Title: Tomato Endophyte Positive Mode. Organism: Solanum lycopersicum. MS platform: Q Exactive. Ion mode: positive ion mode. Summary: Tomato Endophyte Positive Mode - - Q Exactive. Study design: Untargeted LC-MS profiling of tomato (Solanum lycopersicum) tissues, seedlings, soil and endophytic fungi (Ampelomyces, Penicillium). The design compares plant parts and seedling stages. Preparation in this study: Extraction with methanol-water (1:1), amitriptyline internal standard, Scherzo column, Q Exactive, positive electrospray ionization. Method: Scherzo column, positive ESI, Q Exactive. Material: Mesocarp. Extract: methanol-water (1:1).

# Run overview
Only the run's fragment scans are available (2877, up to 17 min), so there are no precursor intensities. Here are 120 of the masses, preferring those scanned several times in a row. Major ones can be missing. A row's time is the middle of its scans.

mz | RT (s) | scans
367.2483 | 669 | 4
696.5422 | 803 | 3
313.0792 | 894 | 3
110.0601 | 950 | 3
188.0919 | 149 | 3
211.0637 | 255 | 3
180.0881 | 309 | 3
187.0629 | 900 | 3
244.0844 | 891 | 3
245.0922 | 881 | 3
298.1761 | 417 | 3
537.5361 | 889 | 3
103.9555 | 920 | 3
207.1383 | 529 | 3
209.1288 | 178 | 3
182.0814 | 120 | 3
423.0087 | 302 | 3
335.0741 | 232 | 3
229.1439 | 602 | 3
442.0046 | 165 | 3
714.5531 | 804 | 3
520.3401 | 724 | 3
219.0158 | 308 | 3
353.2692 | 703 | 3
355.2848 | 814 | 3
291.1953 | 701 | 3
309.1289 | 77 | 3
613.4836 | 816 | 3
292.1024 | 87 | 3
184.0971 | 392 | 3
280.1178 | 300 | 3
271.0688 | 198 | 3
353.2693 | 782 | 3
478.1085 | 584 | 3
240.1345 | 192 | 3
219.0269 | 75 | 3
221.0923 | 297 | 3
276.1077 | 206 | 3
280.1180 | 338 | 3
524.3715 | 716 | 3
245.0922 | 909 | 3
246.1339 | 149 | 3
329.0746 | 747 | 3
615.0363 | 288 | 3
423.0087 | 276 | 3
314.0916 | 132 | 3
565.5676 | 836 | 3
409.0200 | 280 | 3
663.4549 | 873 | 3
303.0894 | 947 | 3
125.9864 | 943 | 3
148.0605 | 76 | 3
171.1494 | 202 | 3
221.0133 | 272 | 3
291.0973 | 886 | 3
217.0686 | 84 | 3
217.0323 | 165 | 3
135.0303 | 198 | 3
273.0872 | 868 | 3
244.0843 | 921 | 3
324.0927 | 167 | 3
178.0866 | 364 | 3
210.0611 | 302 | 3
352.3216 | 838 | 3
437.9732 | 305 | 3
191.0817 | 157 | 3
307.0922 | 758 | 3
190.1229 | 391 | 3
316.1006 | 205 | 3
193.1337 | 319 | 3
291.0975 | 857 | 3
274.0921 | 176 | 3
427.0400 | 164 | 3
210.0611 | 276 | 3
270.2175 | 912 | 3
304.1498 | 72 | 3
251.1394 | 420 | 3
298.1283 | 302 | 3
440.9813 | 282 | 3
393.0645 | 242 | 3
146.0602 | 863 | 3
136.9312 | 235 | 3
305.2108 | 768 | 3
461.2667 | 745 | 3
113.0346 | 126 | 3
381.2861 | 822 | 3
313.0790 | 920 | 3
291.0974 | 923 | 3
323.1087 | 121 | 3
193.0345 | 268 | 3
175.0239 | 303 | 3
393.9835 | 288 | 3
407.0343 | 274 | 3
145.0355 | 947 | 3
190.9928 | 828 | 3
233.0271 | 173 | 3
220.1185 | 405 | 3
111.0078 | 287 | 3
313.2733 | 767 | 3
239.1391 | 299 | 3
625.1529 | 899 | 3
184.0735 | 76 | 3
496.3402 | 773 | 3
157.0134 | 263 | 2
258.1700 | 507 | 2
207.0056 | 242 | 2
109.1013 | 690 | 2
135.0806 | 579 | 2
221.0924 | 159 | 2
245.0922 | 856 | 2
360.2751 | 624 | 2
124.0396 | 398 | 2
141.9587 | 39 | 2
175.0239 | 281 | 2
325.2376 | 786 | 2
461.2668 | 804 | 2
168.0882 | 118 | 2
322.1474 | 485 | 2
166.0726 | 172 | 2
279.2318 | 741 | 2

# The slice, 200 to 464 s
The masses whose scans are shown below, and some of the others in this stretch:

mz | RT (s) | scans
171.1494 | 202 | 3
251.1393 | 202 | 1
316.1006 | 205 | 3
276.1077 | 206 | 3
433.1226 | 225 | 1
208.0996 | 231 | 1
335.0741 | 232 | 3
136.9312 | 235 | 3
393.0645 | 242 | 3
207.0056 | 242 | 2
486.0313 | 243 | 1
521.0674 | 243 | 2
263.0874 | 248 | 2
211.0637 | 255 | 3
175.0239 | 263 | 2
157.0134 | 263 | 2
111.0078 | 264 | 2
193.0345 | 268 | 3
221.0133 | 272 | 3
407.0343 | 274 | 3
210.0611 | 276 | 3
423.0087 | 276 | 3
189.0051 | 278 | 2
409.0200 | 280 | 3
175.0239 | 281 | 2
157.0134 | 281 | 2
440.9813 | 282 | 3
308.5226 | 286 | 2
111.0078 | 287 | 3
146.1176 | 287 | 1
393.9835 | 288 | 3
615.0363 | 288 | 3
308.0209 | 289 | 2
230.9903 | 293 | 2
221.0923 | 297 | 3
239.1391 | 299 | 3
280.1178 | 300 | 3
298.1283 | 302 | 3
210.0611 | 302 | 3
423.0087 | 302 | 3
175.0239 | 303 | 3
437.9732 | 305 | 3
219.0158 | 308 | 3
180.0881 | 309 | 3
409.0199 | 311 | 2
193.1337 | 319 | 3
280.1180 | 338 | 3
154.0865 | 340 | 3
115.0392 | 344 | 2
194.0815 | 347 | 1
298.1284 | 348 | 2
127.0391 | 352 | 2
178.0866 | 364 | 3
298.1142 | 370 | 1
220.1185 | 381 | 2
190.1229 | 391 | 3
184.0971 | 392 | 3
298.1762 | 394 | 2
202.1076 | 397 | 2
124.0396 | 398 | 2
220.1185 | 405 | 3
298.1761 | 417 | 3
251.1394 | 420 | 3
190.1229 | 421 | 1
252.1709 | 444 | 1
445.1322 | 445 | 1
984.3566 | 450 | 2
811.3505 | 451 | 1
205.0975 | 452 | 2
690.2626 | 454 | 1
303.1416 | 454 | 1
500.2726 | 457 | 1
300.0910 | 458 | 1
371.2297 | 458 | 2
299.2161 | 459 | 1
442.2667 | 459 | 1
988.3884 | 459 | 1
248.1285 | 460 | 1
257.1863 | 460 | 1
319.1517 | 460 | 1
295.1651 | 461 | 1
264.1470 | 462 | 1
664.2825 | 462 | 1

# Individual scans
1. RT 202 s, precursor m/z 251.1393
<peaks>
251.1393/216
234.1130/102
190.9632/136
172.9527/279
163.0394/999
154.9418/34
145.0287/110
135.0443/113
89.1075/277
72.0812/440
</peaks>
C13H18N2O3, [M+H]+: Caffeoyl putrescin or an isomer (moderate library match). c1(C=CC(=O)NCCCCN)ccc(O)c(O)c1. (Phenylpropanoids and polyketides > Cinnamic acids and derivatives).
Annotated peaks:
72.0812 = C4H10N+ loss of C9H9NO3
89.1075 = C4H13N2+ loss of C9H6O3
135.0443 = C8H7O2+ loss of C5H12N2O
163.0394 = C9H7O3+ loss of C4H12N2
234.1130 = C13H16NO3+ loss of NH3
251.1393 = C13H19N2O3+ (precursor)

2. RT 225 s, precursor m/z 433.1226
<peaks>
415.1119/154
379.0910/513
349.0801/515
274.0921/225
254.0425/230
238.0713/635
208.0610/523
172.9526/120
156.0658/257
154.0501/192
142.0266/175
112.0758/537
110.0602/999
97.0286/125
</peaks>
Losses from the precursor: H2O to 415.1119, 3 H2O to 379.0910. Ranked ion formulas (unconfirmed): C13H26N2O12P+ 0.88; C15H26KN2O10+ 0.08. The first would be C13H25N2O12P as [M+H]+. Under C13H26N2O12P+: peaks explained: 415.1119 C13H24N2O11P+, 379.0910 C13H20N2O9P+, 349.0801 C12H18N2O8P+, 274.0921 C11H16NO7+, 254.0425 C7H13NO7P+, 238.0713 C11H12NO5+, 208.0610 C10H10NO4+, 156.0658 C7H10NO3+, 154.0501 C7H8NO3+, 142.0266 C2H9NO4P+, 112.0758 C6H10NO+, 110.0602 C6H8NO+, 97.0286 C5H5O2+.

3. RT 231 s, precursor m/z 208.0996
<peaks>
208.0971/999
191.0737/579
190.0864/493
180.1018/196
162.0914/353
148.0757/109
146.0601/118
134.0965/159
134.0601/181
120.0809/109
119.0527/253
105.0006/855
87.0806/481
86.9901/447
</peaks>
Losses from the precursor: NH3 to 191.0737. Low-mass fragments fit 87.0806 C5H11O+.

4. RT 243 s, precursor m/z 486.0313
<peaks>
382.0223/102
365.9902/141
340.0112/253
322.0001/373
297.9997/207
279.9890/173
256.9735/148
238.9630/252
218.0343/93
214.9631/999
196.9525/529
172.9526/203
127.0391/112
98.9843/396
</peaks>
Low-mass fragments fit 127.0391 C6H7O3+.

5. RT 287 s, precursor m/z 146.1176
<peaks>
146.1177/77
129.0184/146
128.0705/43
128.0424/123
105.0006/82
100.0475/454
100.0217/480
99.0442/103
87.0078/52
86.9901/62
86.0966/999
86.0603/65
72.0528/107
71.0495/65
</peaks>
Ion formula C7H16NO2+; adduct and structure open. Much of the strong signal is not assigned to this ion.

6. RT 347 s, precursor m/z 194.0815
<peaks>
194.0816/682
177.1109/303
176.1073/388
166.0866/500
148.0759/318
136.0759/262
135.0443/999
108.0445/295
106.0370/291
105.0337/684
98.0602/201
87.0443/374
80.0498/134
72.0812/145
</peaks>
Ion formula C10H12NO3+; adduct and structure open. (p = 1.00).
Annotated peaks:
80.0498 = C5H6N+ loss of C5H6O3
87.0443 = C4H7O2+ loss of C6H5NO
98.0602 = C5H8NO+ loss of C5H4O2
105.0337 = C7H5O+ loss of C3H7NO2
108.0445 = C6H6NO+ loss of C4H6O2
135.0443 = C8H7O2+ loss of C2H5NO
136.0759 = C8H10NO+ loss of C2H2O2
148.0759 = C9H10NO+ loss of CH2O2
166.0866 = C9H12NO2+ loss of CO
194.0816 = C10H12NO3+ (precursor)

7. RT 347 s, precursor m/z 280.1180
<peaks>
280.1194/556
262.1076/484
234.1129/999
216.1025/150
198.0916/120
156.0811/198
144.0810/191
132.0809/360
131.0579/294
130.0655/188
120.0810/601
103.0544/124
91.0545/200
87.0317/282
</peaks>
Ion formula C14H18NO5+; adduct and structure open. (p = 0.99). Class: Carboxylic acids and derivatives.
Structure candidates for C14H19NO6 [M+H-H2O]+, most likely first:
O=C(O)C(Cc1ccccc1)NCC(=O)C(O)C(O)CO: 27%
O=C(O)C(Cc1ccccc1)NCC1(O)OCC(O)C1O: 11%
not listed: 62%
Annotated peaks:
91.0545 = C7H7+ loss of C7H11NO5
103.0544 = C8H7+ loss of C6H11NO5
120.0810 = C8H10N+ loss of C6H8O5
130.0655 = C9H8N+ loss of C5H10O5
132.0809 = C9H10N+ loss of C5H8O5
144.0810 = C10H10N+ loss of C4H8O5
156.0811 = C11H10N+ loss of C3H8O5
198.0916 = C13H12NO+
216.1025 = C13H14NO2+ loss of CH2O2 + H2O
234.1129 = C13H16NO3+ loss of CH2O2
262.1076 = C14H16NO4+ loss of H2O
280.1194 = C14H18NO5+ (precursor)

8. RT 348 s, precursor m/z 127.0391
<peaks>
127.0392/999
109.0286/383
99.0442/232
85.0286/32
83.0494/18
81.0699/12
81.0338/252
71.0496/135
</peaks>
Ion formula C6H7O3+; adduct and structure open. (p = 1.00).
Annotated peaks:
71.0496 = C4H7O+ loss of C2O2
81.0338 = C5H5O+ loss of CH2O2
83.0494 = C5H7O+ loss of CO2
85.0286 = C4H5O2+ loss of C2H2O
99.0442 = C5H7O2+ loss of CO
109.0286 = C6H5O2+ loss of H2O
127.0392 = C6H7O3+ (precursor)

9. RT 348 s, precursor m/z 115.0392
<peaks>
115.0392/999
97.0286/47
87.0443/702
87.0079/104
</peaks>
Ion formula C5H7O3+; adduct and structure open. (p = 1.00).
Annotated peaks:
87.0079 = C3H3O3+ loss of C2H4
87.0443 = C4H7O2+ loss of CO
97.0286 = C5H5O2+ loss of H2O
115.0392 = C5H7O3+ (precursor)

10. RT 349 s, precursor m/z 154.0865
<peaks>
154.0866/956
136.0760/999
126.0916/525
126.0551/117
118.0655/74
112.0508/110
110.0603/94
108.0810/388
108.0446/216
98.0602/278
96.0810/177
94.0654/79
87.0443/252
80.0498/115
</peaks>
Ion formula C8H12NO2+; adduct and structure open. (p = 1.00).
Annotated peaks:
80.0498 = C5H6N+ loss of C3H6O2
87.0443 = C4H7O2+ loss of C4H5N
94.0654 = C6H8N+ loss of C2H4O2
96.0810 = C6H10N+ loss of C2H2O2
98.0602 = C5H8NO+ loss of C3H4O
108.0446 = C6H6NO+ loss of C2H6O
108.0810 = C7H10N+ loss of CH2O2
110.0603 = C6H8NO+ loss of C2H4O
118.0655 = C8H8N+ loss of 2 H2O
126.0551 = C6H8NO2+ loss of C2H4
126.0916 = C7H12NO+ loss of CO
136.0760 = C8H10NO+ loss of H2O
154.0866 = C8H12NO2+ (precursor)

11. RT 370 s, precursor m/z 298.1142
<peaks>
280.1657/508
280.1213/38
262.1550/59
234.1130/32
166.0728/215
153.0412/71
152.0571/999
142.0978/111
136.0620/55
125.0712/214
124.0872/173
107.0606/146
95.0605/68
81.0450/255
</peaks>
Best ion formula, uncertain: C11H16N5O5+. (p = 0.76).
Annotated peaks:
81.0450 = C4H5N2+
95.0605 = C5H7N2+
107.0606 = C6H7N2+ loss of C5H9N3O5
124.0872 = C6H10N3+ loss of C5H6N2O5
125.0712 = C6H9N2O+ loss of C5H7N3O4
136.0620 = C5H6N5+ loss of C6H10O5
142.0978 = C6H12N3O+ loss of C5H4N2O4
152.0571 = C5H6N5O+ loss of C6H10O4
153.0412 = C5H5N4O2+ loss of C6H11NO3
166.0728 = C6H8N5O+ loss of C5H8O4

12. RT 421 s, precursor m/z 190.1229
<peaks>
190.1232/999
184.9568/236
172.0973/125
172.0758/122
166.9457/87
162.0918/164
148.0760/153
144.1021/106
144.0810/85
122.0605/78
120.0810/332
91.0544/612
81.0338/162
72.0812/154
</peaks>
C12H16NO+; most likely C12H15NO as [M+H]+. No structure assigned. (p = 0.72).
Annotated peaks:
72.0812 = C4H10N+ loss of C8H6O
81.0338 = C5H5O+ loss of C7H11N
91.0544 = C7H7+ loss of C5H9NO
120.0810 = C8H10N+ loss of C4H6O
122.0605 = C7H8NO+ loss of C5H8
144.0810 = C10H10N+ loss of C2H6O
148.0760 = C9H10NO+ loss of C3H6
162.0918 = C10H12NO+ loss of C2H4
190.1232 = C12H16NO+ (precursor)

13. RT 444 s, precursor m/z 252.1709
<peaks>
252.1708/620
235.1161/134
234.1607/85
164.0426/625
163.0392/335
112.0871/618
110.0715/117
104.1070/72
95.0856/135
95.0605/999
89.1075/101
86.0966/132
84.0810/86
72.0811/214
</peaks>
C13H22N3O2+; most likely C13H21N3O2 as [M+H]+. No structure assigned. (p = 0.88).
Annotated peaks:
72.0811 = C4H10N+ loss of C9H12N2O2
84.0810 = C5H10N+ loss of C8H12N2O2
86.0966 = C5H12N+ loss of C8H10N2O2
89.1075 = C4H13N2+ loss of C9H9NO2
95.0605 = C5H7N2+ loss of C8H15NO2
95.0856 = C7H11+ loss of C6H11N3O2
104.1070 = C5H14NO+ loss of C8H8N2O
110.0715 = C5H8N3+ loss of C8H14O2
112.0871 = C5H10N3+ loss of C8H12O2
234.1607 = C13H20N3O+ loss of H2O
252.1708 = C13H22N3O2+ (precursor)

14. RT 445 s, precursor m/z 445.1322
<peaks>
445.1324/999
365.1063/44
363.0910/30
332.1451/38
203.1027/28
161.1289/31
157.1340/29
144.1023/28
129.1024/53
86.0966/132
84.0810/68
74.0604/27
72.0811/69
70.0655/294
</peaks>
Low-mass fragments fit 161.1289 C7H17N2O2+, 157.1340 C8H17N2O+, 144.1023 C7H14NO2+, 129.1024 C6H13N2O+, 86.0966 C5H12N+, 84.0810 C5H10N+, 74.0604 C3H8NO+, 72.0811 C4H10N+, 70.0655 C4H8N+. Ranked ion formulas (unconfirmed): C15H21N6O10+ 0.15.

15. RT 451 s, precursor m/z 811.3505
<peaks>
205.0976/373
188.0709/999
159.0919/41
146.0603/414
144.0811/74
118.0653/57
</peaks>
Low-mass fragments fit 144.0811 C10H10N+, 118.0653 C8H8N+.

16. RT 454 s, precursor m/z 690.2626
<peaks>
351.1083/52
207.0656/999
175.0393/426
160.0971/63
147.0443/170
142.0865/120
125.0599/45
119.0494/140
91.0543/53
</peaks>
Ranked ion formulas (unconfirmed): C30H44NO17+ 0.67. Under C30H44NO17+: fragment formulas: 351.1083 C17H19O8+, 207.0656 C11H11O4+, 175.0393 C10H7O3+, 160.0971 C7H14NO3+, 147.0443 C9H7O2+, 125.0599 C7H9O2+, 119.0494 C8H7O+, 91.0543 C7H7+.

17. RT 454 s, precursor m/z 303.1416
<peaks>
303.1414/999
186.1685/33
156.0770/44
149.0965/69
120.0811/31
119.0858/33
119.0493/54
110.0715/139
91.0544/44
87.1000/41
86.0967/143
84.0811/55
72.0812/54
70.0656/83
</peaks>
Ranked ion formulas (unconfirmed): C10H19N6O5+ 0.76. The first would be C10H18N6O5 as [M+H]+. Under C10H19N6O5+: peaks explained: 156.0770 C6H10N3O2+, 110.0715 C5H8N3+, 86.0967 C5H12N+, 84.0811 C5H10N+, 72.0812 C4H10N+, 70.0656 C4H8N+.

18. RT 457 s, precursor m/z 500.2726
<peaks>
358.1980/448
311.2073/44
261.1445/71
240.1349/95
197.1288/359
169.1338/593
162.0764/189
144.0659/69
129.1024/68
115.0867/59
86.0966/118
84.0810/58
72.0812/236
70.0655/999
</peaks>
C22H38N5O8+; most likely C22H37N5O8 as [M+H]+. No structure assigned. (p = 0.99). Class: Polypeptides.
Structure candidates for C22H37N5O8 [M+H]+, most likely first:
COC(=O)C(CCC(=O)O)NC(=O)C(NC(=O)C1CCCN1C(=O)C(C)NC(=O)C(C)N)C(C)C (in silico): 17%
not listed: 83%
Annotated peaks:
70.0655 = C4H8N+
72.0812 = C4H10N+
84.0810 = C5H10N+
86.0966 = C5H12N+
115.0867 = C5H11N2O+
129.1024 = C6H13N2O+
144.0659 = C6H10NO3+
162.0764 = C6H12NO4+
169.1338 = C9H17N2O+
197.1288 = C10H17N2O2+
240.1349 = C11H18N3O3+
261.1445 = C11H21N2O5+
358.1980 = C16H28N3O6+ loss of C6H10N2O2

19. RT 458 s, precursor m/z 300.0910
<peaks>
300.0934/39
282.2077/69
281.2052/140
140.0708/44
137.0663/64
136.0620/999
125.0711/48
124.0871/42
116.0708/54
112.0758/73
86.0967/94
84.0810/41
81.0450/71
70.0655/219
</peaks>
Low-mass fragments fit 136.0620 C5H6N5+, 116.0708 C5H10NO2+, 112.0758 C6H10NO+, 86.0967 C5H12N+, 81.0450 C4H5N2+, 70.0655 C4H8N+.

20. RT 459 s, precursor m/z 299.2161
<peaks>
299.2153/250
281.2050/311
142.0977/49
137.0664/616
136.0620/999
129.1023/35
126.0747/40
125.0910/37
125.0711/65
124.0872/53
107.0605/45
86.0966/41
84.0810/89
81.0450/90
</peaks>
Best ion formula, uncertain: C15H28N3O3+. What was isolated is the M+1 isotope of that ion.

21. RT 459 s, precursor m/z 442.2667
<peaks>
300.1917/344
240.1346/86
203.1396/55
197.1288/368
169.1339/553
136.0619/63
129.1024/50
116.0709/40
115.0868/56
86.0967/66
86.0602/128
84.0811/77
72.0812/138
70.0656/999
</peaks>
C20H36N5O6+; most likely C20H35N5O6 as [M+H]+. No structure assigned. (p = 0.96). Class: Polypeptides.
Annotated peaks:
70.0656 = C4H8N+
72.0812 = C4H10N+
84.0811 = C5H10N+
86.0602 = C4H8NO+
86.0967 = C5H12N+
115.0868 = C5H11N2O+
116.0709 = C5H10NO2+
129.1024 = C6H13N2O+
136.0619 = C5H6N5+
169.1339 = C9H17N2O+
197.1288 = C10H17N2O2+
203.1396 = C9H19N2O3+
240.1346 = C11H18N3O3+
300.1917 = C14H26N3O4+ loss of C6H10N2O2

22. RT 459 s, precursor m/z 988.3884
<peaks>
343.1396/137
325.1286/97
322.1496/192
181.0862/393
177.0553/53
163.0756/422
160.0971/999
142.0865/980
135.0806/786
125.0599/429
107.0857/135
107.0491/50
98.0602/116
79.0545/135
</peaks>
Low-mass fragments fit 160.0971 C7H14NO3+, 142.0865 C7H12NO2+, 135.0806 C9H11O+, 125.0599 C7H9O2+, 107.0857 C8H11+, 98.0602 C5H8NO+, 79.0545 C6H7+.

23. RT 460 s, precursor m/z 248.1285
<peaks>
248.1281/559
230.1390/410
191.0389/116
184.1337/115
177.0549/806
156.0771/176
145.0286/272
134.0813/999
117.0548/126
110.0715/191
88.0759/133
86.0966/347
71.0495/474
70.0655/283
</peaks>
Ion formula C14H18NO3+; adduct and structure open. (p = 0.92). Class: Cinnamic acids and derivatives.
Structure candidates, most likely first:
COc1cc(C=CC(=O)OCC(C)(C)N)ccc1O as [M+H-H2O]+ (in silico): 12%
COc1cc(C=CC(=O)N2CCCC2)ccc1O as [M+H]+: 10%
not listed: 78%
Annotated peaks:
70.0655 = C4H8N+ loss of C10H10O3
71.0495 = C4H7O+ loss of C10H11NO2
86.0966 = C5H12N+ loss of C9H6O3
88.0759 = C4H10NO+ loss of C10H8O2
117.0548 = C5H9O3+ loss of C9H9N
134.0813 = C5H12NO3+ loss of C9H6
145.0286 = C9H5O2+ loss of C5H13NO
177.0549 = C10H9O3+ loss of C4H9N
248.1281 = C14H18NO3+ (precursor)

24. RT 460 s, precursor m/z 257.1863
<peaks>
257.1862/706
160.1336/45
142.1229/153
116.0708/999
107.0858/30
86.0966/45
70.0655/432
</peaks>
C13H25N2O3+; most likely C13H24N2O3 as [M+H]+. No structure assigned. (p = 0.99). Class: Carboxylic acids and derivatives.
Structure candidates for C13H24N2O3 [M+H]+, most likely first:
NCCCCCCCC(=O)N1CCCC1C(=O)O (in silico): 22%
not listed: 78%
Annotated peaks:
70.0655 = C4H8N+ loss of C9H17NO3
86.0966 = C5H12N+ loss of C8H13NO3
116.0708 = C5H10NO2+ loss of C8H15NO
142.1229 = C8H16NO+ loss of C5H9NO2
160.1336 = C8H18NO2+ loss of C5H7NO
257.1862 = C13H25N2O3+ (precursor)

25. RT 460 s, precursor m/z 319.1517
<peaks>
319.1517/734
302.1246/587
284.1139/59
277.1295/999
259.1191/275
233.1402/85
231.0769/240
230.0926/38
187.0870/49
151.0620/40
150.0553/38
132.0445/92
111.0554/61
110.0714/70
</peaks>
Losses from the precursor: NH3 to 302.1246. Ranked ion formulas (unconfirmed): C14H19N6O3+ 0.72; C13H23N2O7+ 0.28. The first would be C14H18N6O3 as [M+H]+. Under C14H19N6O3+: peaks explained: 302.1246 C14H16N5O3+, 284.1139 C14H14N5O2+, 277.1295 C13H17N4O3+, 259.1191 C13H15N4O2+, 233.1402 C12H17N4O+, 231.0769 C12H11N2O3+, 187.0870 C11H11N2O+, 132.0445 C8H6NO+, 111.0554 C5H7N2O+, 110.0714 C5H8N3+.

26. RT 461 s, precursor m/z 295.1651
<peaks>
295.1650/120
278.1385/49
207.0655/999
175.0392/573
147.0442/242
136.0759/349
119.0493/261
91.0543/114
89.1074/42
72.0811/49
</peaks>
[M+H]+ of C15H22N2O4; best candidate, uncertain: Sinapoylputrescine, COc1cc(C=CC(=O)NCCCCN)cc(OC)c1O. (p = 0.64).
Structure candidates for C15H22N2O4 [M+H]+, most likely first:
Sinapoylputrescine, COc1cc(C=CC(=O)NCCCCN)cc(OC)c1O: 64%
not listed: 36%
Annotated peaks:
72.0811 = C4H10N+
89.1074 = C4H13N2+
91.0543 = C7H7+
119.0493 = C8H7O+ loss of C7H16N2O3
136.0759 = C8H10NO+ loss of C7H13NO3
147.0442 = C9H7O2+ loss of C6H16N2O2
207.0655 = C11H11O4+ loss of C4H12N2
278.1385 = C15H20NO4+ loss of NH3
295.1650 = C15H23N2O4+ (precursor)

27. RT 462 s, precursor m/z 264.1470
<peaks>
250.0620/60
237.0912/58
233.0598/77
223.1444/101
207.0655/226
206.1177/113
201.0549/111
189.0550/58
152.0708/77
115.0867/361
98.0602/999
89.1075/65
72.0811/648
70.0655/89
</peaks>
Low-mass fragments fit 115.0867 C5H11N2O+, 98.0602 C5H8NO+, 89.1075 C4H13N2+, 72.0811 C4H10N+, 70.0655 C4H8N+. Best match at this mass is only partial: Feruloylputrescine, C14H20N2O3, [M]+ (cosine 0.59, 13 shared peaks).

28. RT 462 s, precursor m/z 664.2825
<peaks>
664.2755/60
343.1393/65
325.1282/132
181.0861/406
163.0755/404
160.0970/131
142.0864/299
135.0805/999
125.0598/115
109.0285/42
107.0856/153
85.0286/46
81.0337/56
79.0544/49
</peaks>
Best ion formula, uncertain: C29H46NO16+. (p = 0.65).
Annotated peaks:
79.0544 = C6H7+
81.0337 = C5H5O+
85.0286 = C4H5O2+
107.0856 = C8H11+
109.0285 = C6H5O2+
125.0598 = C7H9O2+
135.0805 = C9H11O+
142.0864 = C7H12NO2+
160.0970 = C7H14NO3+
163.0755 = C10H11O2+
181.0861 = C10H13O3+
325.1282 = C16H21O7+
343.1393 = C16H23O8+
664.2755 = C29H46NO16+ (precursor)

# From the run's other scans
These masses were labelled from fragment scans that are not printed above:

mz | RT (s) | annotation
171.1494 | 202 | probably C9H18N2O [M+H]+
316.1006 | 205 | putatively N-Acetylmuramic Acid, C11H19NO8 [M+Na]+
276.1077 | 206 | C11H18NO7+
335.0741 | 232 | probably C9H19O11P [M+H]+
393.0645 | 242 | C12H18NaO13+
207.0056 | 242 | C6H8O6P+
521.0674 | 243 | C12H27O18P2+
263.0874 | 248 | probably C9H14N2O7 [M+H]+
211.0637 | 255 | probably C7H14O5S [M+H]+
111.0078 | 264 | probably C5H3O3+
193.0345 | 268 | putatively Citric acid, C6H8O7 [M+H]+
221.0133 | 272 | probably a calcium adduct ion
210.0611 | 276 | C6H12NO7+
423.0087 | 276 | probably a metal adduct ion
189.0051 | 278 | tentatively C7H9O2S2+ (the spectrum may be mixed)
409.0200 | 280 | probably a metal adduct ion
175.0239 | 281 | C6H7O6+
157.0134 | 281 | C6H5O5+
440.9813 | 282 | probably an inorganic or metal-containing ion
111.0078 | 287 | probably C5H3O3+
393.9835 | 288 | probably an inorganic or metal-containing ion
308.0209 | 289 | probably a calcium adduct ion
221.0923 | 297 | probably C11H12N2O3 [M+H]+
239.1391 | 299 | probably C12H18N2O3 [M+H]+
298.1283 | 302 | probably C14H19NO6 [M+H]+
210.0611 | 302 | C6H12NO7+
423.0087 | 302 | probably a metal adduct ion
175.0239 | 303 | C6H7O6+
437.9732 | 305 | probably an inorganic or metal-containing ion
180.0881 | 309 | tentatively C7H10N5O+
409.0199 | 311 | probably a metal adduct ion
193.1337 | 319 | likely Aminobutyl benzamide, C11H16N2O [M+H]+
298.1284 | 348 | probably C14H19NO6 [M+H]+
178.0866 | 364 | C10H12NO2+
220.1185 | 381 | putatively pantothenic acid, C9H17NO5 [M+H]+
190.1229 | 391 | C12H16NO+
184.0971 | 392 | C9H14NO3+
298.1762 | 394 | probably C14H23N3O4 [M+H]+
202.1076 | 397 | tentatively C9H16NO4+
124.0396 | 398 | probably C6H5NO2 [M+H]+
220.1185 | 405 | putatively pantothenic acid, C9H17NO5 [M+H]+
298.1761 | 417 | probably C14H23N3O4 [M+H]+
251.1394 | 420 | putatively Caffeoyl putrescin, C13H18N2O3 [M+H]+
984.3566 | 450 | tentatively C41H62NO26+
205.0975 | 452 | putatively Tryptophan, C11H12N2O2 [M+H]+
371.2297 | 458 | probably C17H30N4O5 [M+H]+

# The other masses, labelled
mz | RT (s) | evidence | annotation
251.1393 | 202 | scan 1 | tentatively Caffeoyl putrescin or an isomer, C13H18N2O3 [M+H]+
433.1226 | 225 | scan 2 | unknown
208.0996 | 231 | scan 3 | unknown
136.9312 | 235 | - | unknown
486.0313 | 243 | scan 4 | unknown
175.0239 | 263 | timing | probably [M+H-H2O]+ of the molecule that gives 193.0345 (putatively Citric acid)
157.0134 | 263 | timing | probably [M+H-2H2O]+ of the molecule that gives 193.0345 (putatively Citric acid)
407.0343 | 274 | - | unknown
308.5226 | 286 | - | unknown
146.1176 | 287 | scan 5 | probably C7H16NO2+ (the spectrum may be mixed)
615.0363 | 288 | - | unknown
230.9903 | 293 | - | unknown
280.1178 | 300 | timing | probably [M+H-H2O]+ of the molecule that gives 298.1283 (C14H19NO6)
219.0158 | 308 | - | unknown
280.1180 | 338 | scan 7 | C14H18NO5+
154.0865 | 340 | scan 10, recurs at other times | C8H12NO2+ (perhaps background, or a peak's tail)
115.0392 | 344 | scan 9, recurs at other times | C5H7O3+ (perhaps background, or a peak's tail)
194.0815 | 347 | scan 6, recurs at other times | C10H12NO3+ (perhaps background, or a peak's tail)
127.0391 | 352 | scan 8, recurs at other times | C6H7O3+ (perhaps background, or a peak's tail)
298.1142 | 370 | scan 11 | tentatively C11H16N5O5+
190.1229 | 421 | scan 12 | probably C12H15NO [M+H]+
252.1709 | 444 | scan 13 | probably C13H21N3O2 [M+H]+
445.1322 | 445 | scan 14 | unknown
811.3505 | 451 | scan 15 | unknown
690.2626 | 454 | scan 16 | unknown
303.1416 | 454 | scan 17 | unknown
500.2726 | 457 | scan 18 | probably C22H37N5O8 [M+H]+
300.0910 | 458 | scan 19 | unknown
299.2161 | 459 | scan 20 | perhaps an isotope peak of C15H28N3O3+
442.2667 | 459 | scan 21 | probably C20H35N5O6 [M+H]+
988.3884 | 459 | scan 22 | unknown
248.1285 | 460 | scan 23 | C14H18NO3+
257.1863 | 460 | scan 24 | probably C13H24N2O3 [M+H]+
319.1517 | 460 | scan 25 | unknown
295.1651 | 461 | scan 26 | tentatively Sinapoylputrescine, C15H22N2O4 [M+H]+
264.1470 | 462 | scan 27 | unknown
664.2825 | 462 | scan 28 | tentatively C29H46NO16+

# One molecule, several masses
- At 268 s, 3 masses probably come from one molecule, putatively Citric acid (C6H8O7): 193.0345 [M+H]+, 175.0239 [M+H-H2O]+ and 157.0134 [M+H-2H2O]+.
- At 302 s, 2 masses probably come from one molecule, C14H19NO6: 298.1283 [M+H]+ and 280.1178 [M+H-H2O]+.